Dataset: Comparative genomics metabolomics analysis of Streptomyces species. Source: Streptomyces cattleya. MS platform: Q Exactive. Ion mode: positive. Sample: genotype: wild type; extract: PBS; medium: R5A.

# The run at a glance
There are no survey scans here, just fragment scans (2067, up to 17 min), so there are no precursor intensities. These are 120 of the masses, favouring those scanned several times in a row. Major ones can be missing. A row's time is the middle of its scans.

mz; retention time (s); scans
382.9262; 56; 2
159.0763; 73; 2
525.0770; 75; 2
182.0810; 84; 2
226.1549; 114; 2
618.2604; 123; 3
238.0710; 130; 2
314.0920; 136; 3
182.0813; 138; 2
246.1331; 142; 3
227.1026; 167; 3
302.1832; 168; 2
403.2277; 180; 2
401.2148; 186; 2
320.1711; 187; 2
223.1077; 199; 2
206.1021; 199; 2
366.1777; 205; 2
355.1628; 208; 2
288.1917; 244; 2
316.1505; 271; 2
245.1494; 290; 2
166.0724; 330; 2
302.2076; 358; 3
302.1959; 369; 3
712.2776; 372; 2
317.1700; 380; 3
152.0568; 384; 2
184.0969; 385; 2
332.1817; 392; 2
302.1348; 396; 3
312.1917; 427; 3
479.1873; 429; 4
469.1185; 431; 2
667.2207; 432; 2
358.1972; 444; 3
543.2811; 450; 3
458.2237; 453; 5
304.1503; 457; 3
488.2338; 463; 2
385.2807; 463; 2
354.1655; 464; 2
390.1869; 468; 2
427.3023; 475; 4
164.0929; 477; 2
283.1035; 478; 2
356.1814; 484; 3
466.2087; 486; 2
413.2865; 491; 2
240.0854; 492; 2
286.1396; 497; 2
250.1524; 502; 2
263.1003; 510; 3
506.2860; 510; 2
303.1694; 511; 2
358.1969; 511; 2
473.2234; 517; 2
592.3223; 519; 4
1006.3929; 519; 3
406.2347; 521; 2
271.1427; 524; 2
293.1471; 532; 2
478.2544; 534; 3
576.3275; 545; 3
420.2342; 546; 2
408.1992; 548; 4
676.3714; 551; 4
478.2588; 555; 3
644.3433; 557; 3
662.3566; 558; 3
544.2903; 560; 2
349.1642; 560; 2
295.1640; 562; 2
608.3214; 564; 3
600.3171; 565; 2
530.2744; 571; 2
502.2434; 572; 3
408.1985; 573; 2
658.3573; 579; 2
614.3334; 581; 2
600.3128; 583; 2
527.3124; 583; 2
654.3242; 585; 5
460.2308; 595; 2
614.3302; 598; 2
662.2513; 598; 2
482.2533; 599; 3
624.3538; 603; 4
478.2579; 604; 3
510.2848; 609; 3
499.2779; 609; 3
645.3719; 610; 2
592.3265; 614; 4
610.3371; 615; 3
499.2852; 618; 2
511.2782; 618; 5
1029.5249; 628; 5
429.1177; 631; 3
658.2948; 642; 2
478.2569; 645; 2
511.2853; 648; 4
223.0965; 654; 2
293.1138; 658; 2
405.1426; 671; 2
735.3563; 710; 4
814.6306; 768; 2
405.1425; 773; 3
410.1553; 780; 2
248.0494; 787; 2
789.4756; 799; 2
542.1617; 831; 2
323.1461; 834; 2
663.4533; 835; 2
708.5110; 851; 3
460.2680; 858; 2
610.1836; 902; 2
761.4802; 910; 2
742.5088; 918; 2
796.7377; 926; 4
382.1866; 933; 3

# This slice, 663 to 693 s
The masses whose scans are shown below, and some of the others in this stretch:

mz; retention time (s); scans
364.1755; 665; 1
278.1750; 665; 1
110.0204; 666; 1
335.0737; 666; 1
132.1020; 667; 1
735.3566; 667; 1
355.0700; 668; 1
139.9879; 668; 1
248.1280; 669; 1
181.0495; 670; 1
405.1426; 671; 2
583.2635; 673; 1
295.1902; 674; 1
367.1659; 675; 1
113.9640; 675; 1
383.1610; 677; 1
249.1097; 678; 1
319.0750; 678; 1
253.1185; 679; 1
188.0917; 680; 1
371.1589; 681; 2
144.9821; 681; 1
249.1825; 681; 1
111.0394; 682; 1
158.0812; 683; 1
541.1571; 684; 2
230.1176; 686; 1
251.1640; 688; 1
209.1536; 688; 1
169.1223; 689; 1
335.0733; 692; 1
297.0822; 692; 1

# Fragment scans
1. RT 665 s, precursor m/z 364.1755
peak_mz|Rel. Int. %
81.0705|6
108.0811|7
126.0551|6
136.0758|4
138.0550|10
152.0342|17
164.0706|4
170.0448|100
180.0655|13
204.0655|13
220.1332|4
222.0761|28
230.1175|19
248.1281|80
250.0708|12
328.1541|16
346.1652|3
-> Ion C19H26NO6+, likely [M+H]+ of C19H25NO6; structure open.
Peak formulas, by exact mass:
  81.0705 = C6H9+
  108.0811 = C7H10N+
  126.0551 = C6H8NO2+
  138.0550 = C7H8NO2+
  152.0342 = C7H6NO3+
  170.0448 = C7H8NO4+
  180.0655 = C9H10NO3+
  204.0655 = C11H10NO3+
  220.1332 = C13H18NO2+
  222.0761 = C11H12NO4+
  230.1175 = C14H16NO2+
  248.1281 = C14H18NO3+
  250.0708 = C12H12NO5+
  328.1541 = C19H22NO4+ (loss of 2 H2O)

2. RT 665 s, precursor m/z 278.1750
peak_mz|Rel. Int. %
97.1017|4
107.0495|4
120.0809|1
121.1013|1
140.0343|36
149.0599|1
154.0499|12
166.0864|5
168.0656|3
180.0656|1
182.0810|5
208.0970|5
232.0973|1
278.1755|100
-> Ion C16H24NO3+, likely [M+H]+ of C16H23NO3; structure open.
Chance of each structure for C16H23NO3 [M+H]+:
  Cordypyridone B, C=CC1(C)CC(C)CC(C)C1c1c(O)ccn(O)c1=O (16%)
  CC1CC(C)C2c3c(ccn(O)c3=O)OC(C)C2(C)C1 (16%)
  C=CCC1CC(C)CC(C)C1c1c(O)ccn(O)c1=O (12%)
  Hypocrellutin A, CC1CC(C)C2c3c(ccn(O)c3=O)OC(C)(C1)C2C (10%)
  other (46%)
Peak formulas, by exact mass:
  97.1017 = C7H13+
  107.0495 = C7H7O+
  140.0343 = C6H6NO3+
  154.0499 = C7H8NO3+
  166.0864 = C9H12NO2+
  168.0656 = C8H10NO3+
  182.0810 = C9H12NO3+ (loss of C7H12)
  208.0970 = C11H14NO3+ (loss of C5H10)
  278.1755 = precursor

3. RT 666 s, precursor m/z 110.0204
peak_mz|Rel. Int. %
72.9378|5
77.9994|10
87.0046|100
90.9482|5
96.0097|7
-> Likely inorganic or metal-containing ion. This scan alone may not settle the call.

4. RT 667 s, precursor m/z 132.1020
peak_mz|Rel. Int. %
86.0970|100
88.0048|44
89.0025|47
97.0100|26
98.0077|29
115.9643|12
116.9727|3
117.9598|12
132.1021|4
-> Ion C6H14NO2+, likely [M+H]+ of C6H13NO2; structure open. Much of the strong signal is not assigned to this ion.

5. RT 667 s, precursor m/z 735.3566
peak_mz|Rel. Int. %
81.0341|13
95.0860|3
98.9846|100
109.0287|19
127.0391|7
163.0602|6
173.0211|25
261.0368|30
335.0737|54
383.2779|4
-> Best ion formula, uncertain: C31H60O17P+. Likely class: Glycerophospholipids.
Peak formulas, by exact mass:
  81.0341 = C5H5O+
  98.9846 = H4O4P+
  109.0287 = C6H5O2+
  127.0391 = C6H7O3+
  163.0602 = C6H11O5+
  173.0211 = C3H10O6P+
  261.0368 = C6H14O9P+
  335.0737 = C9H20O11P+

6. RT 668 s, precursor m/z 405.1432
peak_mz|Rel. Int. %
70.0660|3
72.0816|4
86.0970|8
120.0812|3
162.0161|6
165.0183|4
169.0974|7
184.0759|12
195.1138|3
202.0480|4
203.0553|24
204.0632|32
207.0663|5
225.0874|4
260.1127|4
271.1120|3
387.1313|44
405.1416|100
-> Ion C21H22N2NaO5+, likely [M+Na]+ of C21H22N2O5; structure open.
Peak formulas, by exact mass:
  70.0660 = C4H8N+
  72.0816 = C4H10N+
  86.0970 = C5H12N+
  120.0812 = C8H10N+
  162.0161 = C6H5NNaO3+
  165.0183 = C8H5O4+
  169.0974 = C8H13N2O2+
  184.0759 = C12H10NO+
  195.1138 = C10H15N2O2+
  202.0480 = C9H9NNaO3+
  203.0553 = C9H10NNaO3+•
  204.0632 = C9H11NNaO3+
  207.0663 = C11H11O4+
  225.0874 = C10H13N2O4+
  271.1120 = C20H15O+
  387.1313 = C21H20N2NaO4+ (loss of H2O)
  405.1416 = precursor

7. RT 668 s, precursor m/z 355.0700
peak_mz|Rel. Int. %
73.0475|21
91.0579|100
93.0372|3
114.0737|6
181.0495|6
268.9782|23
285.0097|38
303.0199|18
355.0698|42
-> Likely siloxane background ion.

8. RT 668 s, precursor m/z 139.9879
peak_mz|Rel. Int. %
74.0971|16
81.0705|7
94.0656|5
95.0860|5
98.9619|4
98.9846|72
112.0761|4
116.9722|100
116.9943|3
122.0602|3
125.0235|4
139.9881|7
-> Likely inorganic or metal-containing ion.

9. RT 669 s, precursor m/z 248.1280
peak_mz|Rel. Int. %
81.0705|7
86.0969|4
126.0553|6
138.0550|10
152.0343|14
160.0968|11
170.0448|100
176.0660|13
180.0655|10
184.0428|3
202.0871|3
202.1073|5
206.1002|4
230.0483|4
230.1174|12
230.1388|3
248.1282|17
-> Composition C14H18NO3+; not identified further. Much of the strong signal is not assigned to this ion.

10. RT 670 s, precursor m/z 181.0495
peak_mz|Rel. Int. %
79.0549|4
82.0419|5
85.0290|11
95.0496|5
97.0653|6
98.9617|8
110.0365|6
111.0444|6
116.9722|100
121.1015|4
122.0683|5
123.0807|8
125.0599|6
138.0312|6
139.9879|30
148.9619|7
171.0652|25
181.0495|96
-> Composition C9H9O4+; not identified further. Much of the strong signal is not assigned to this ion.

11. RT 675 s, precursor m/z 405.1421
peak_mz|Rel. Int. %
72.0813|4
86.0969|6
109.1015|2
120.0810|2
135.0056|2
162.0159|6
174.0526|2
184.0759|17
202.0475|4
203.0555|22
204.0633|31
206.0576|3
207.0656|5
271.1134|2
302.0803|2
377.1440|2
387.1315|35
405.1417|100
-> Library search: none. Formula candidates: C21H22N2NaO5+, score 0.28; C16H26N2O8P+, score 0.11. Neutral losses: H2O to 387.1315. Small ions: 120.0810 C8H10N+, 109.1015 C8H13+, 86.0969 C5H12N+, 72.0813 C4H10N+.

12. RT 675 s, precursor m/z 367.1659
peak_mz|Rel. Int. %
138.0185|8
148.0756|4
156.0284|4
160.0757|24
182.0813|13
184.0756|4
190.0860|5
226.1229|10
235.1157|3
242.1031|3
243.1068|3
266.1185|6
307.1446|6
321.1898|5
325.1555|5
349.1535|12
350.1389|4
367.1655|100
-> Ion C21H23N2O4+, likely [M+H]+ of C21H22N2O4; structure open.
Chance of each structure for C21H22N2O4 [M+H]+:
  Speradine a, CC(=O)C1=C(O)C2C3C4C(=O)N(C)c5cccc(c54)CC3C(C)(C)N2C1=O (23%)
  other (77%)
Peak formulas, by exact mass:
  138.0185 = C6H4NO3+
  148.0756 = C9H10NO+
  160.0757 = C10H10NO+
  182.0813 = C9H12NO3+
  184.0756 = C12H10NO+
  190.0860 = C11H12NO2+
  226.1229 = C15H16NO+
  266.1185 = C17H16NO2+
  307.1446 = C19H19N2O2+ (loss of C2H4O2)
  325.1555 = C19H21N2O3+ (loss of C2H2O)
  350.1389 = C21H20NO4+ (loss of NH3)
  367.1655 = precursor

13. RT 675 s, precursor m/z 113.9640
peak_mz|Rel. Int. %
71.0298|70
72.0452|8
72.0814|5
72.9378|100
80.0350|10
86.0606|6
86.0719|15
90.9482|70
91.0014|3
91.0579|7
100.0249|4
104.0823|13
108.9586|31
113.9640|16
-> Likely iron adduct ion: FeC2H4NO+.

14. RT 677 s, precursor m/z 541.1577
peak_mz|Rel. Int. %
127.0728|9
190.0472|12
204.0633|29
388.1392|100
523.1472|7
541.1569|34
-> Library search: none. Formula candidates: C28H26N2NaO8+, score 0.55. If right, neutral C28H26N2O8, [M+Na]+. Assuming C28H26N2NaO8+: assigned product ions: 523.1472 C28H24N2NaO7+, 388.1392 C20H22NO7+, 204.0633 C9H11NNaO3+, 190.0472 C8H9NNaO3+, 127.0728 C5H12NaO2+.

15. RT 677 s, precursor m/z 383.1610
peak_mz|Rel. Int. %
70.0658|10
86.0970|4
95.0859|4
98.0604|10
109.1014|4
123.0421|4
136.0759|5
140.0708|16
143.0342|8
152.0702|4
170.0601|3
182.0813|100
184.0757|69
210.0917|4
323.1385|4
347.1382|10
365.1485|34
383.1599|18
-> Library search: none. No confident formula. Small ions: 143.0342 C6H7O4+, 140.0708 C7H10NO2+, 98.0604 C5H8NO+, 70.0658 C4H8N+.

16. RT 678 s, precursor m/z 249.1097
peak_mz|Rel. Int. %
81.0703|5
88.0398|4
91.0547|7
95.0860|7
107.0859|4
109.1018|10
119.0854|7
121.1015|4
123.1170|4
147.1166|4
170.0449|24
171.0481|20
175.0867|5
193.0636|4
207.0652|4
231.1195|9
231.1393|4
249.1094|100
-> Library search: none. No confident formula. Small ions: 147.1166 C11H15+, 123.1170 C9H15+, 121.1015 C9H13+, 119.0854 C9H11+, 109.1018 C8H13+, 107.0859 C8H11+, 95.0860 C7H11+, 91.0547 C7H7+, 88.0398 C3H6NO2+, 81.0703 C6H9+. Commonly read as 91.0547 (benzyl or tropylium), though other structures fit.

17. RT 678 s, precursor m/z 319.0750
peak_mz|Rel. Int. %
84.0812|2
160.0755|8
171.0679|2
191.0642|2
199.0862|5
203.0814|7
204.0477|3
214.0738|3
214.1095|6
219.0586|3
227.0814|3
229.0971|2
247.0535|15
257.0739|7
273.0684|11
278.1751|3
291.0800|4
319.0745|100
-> Best ion formula, uncertain: C15H15N2O4S+.
Peak formulas, by exact mass:
  84.0812 = C5H10N+
  160.0755 = C10H10NO+
  171.0679 = C11H9NO+•
  191.0642 = C10H11N2S+
  199.0862 = C12H11N2O+
  203.0814 = C11H11N2O2+
  204.0477 = C11H10NOS+
  214.0738 = C12H10N2O2+•
  214.1095 = C13H14N2O+•
  219.0586 = C11H11N2OS+
  227.0814 = C13H11N2O2+ (loss of C2H4O2S)
  229.0971 = C13H13N2O2+ (loss of C2H2O2S)
  247.0535 = C12H11N2O2S+ (loss of C3H4O2)
  257.0739 = C14H13N2OS+ (loss of CH2O3)
  291.0800 = C14H15N2O3S+ (loss of CO)
  319.0745 = precursor

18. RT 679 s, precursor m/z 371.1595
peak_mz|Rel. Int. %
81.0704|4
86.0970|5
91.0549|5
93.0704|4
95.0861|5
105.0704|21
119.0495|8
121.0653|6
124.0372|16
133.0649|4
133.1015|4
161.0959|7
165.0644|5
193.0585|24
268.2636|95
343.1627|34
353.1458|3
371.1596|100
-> Best ion formula, uncertain: C20H23N2O5+. Another ion of the same compound would help confirm this.

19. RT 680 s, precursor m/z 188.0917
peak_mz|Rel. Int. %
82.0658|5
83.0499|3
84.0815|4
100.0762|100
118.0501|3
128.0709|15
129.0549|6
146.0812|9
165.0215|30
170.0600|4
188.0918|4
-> Composition C8H14NO4+; not identified further.
Chance of each structure for C8H13NO4 [M+H]+:
  6-acetamido-2-oxohexanoic acid, CC(=O)NCCCCC(=O)C(=O)O (10%)
  2-acetamido-6-oxohexanoic acid, CC(=O)NC(CCCC=O)C(=O)O (5%)
  other (85%)
Peak formulas, by exact mass:
  82.0658 = C5H8N+
  84.0815 = C5H10N+
  100.0762 = C5H10NO+ (loss of C3H4O3)
  128.0709 = C6H10NO2+ (loss of C2H4O2)
  129.0549 = C6H9O3+ (loss of C2H5NO)
  146.0812 = C6H12NO3+ (loss of C2H2O)
  188.0918 = precursor

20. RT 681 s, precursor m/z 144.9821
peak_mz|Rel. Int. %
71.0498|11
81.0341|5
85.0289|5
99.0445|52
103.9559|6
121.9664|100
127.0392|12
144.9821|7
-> Likely inorganic or metal-containing ion.

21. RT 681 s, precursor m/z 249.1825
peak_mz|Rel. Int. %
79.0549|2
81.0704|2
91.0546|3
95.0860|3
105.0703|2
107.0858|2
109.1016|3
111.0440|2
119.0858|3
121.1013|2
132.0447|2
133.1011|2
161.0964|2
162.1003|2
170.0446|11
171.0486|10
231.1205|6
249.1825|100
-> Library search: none. No confident formula. Small ions: 109.1016 C8H13+, 95.0860 C7H11+, 81.0704 C6H9+.

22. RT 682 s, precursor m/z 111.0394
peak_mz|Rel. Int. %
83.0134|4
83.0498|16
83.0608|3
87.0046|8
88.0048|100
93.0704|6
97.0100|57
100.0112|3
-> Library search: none. No confident formula.

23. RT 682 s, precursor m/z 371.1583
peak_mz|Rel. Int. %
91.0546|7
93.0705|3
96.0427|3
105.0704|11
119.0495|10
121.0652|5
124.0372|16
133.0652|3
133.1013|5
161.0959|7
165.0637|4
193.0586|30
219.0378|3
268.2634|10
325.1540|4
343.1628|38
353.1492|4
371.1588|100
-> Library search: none. Formula candidates: C18H24N2NaO5+, score 0.13. Neutral losses: CH2O2 to 325.1540. Small ions: 133.1013 C10H13+, 121.0652 C8H9O+, 105.0704 C8H9+, 93.0705 C7H9+, 91.0546 C7H7+. Commonly read as 91.0546 (benzyl or tropylium), though other structures fit.

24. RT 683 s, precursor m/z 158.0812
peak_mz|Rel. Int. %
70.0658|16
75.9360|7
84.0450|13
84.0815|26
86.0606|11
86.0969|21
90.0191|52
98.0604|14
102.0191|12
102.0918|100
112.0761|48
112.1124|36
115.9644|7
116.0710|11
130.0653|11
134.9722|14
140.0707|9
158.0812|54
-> Ion C7H12NO3+, likely [M+H]+ of C7H11NO3; structure open.
Peak formulas, by exact mass:
  70.0658 = C4H8N+ (loss of C3H4O3)
  84.0450 = C4H6NO+ (loss of C3H6O2)
  84.0815 = C5H10N+ (loss of C2H2O3)
  86.0606 = C4H8NO+ (loss of C3H4O2)
  86.0969 = C5H12N+ (loss of C2O3)
  90.0191 = C2H4NO3+ (loss of C5H8)
  98.0604 = C5H8NO+ (loss of C2H4O2)
  102.0191 = C3H4NO3+ (loss of C4H8)
  102.0918 = C5H12NO+ (loss of C2O2)
  112.0761 = C6H10NO+ (loss of CH2O2)
  116.0710 = C5H10NO2+ (loss of C2H2O)
  140.0707 = C7H10NO2+ (loss of H2O)
  158.0812 = precursor

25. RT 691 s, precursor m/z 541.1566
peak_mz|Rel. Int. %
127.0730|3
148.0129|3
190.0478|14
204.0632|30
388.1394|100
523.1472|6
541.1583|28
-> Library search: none. Formula candidates: C28H26N2NaO8+, score 0.11.

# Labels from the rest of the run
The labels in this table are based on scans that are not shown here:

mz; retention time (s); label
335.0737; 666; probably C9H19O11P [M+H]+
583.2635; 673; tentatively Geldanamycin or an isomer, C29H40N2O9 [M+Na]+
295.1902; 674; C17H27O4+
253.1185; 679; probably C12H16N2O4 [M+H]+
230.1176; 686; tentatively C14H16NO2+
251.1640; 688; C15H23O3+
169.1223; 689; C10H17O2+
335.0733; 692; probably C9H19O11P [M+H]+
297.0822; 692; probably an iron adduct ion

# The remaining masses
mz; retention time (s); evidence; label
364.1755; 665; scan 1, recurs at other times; probably C19H25NO6 [M+H]+ (perhaps background, or a peak's tail)
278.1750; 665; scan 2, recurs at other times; probably C16H23NO3 [M+H]+ (perhaps background, or a peak's tail)
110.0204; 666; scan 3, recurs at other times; probably an inorganic or metal-containing ion (perhaps background, or a peak's tail)
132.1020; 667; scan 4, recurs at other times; probably C6H13NO2 [M+H]+ (the spectrum may be mixed) (perhaps background, or a peak's tail)
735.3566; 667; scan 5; tentatively C31H60O17P+
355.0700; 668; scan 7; probably a siloxane background ion
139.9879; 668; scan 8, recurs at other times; probably an inorganic or metal-containing ion (perhaps background, or a peak's tail)
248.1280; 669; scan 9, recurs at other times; probably C14H18NO3+ (the spectrum may be mixed) (perhaps background, or a peak's tail)
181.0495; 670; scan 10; probably C9H9O4+ (the spectrum may be mixed)
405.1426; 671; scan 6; probably C21H22N2O5 [M+Na]+
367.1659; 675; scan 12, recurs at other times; probably C21H22N2O4 [M+H]+ (perhaps background, or a peak's tail)
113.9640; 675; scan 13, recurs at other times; probably an iron adduct ion (perhaps background, or a peak's tail)
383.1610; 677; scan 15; not assigned
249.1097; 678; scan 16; not assigned
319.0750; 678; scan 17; tentatively C15H15N2O4S+
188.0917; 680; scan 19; C8H14NO4+
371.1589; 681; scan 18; tentatively C20H23N2O5+
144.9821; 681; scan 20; probably an inorganic or metal-containing ion
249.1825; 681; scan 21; not assigned
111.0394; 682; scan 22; not assigned
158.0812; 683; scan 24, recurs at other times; probably C7H11NO3 [M+H]+ (perhaps background, or a peak's tail)
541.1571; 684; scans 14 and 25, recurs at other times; not assigned (perhaps background, or a peak's tail)
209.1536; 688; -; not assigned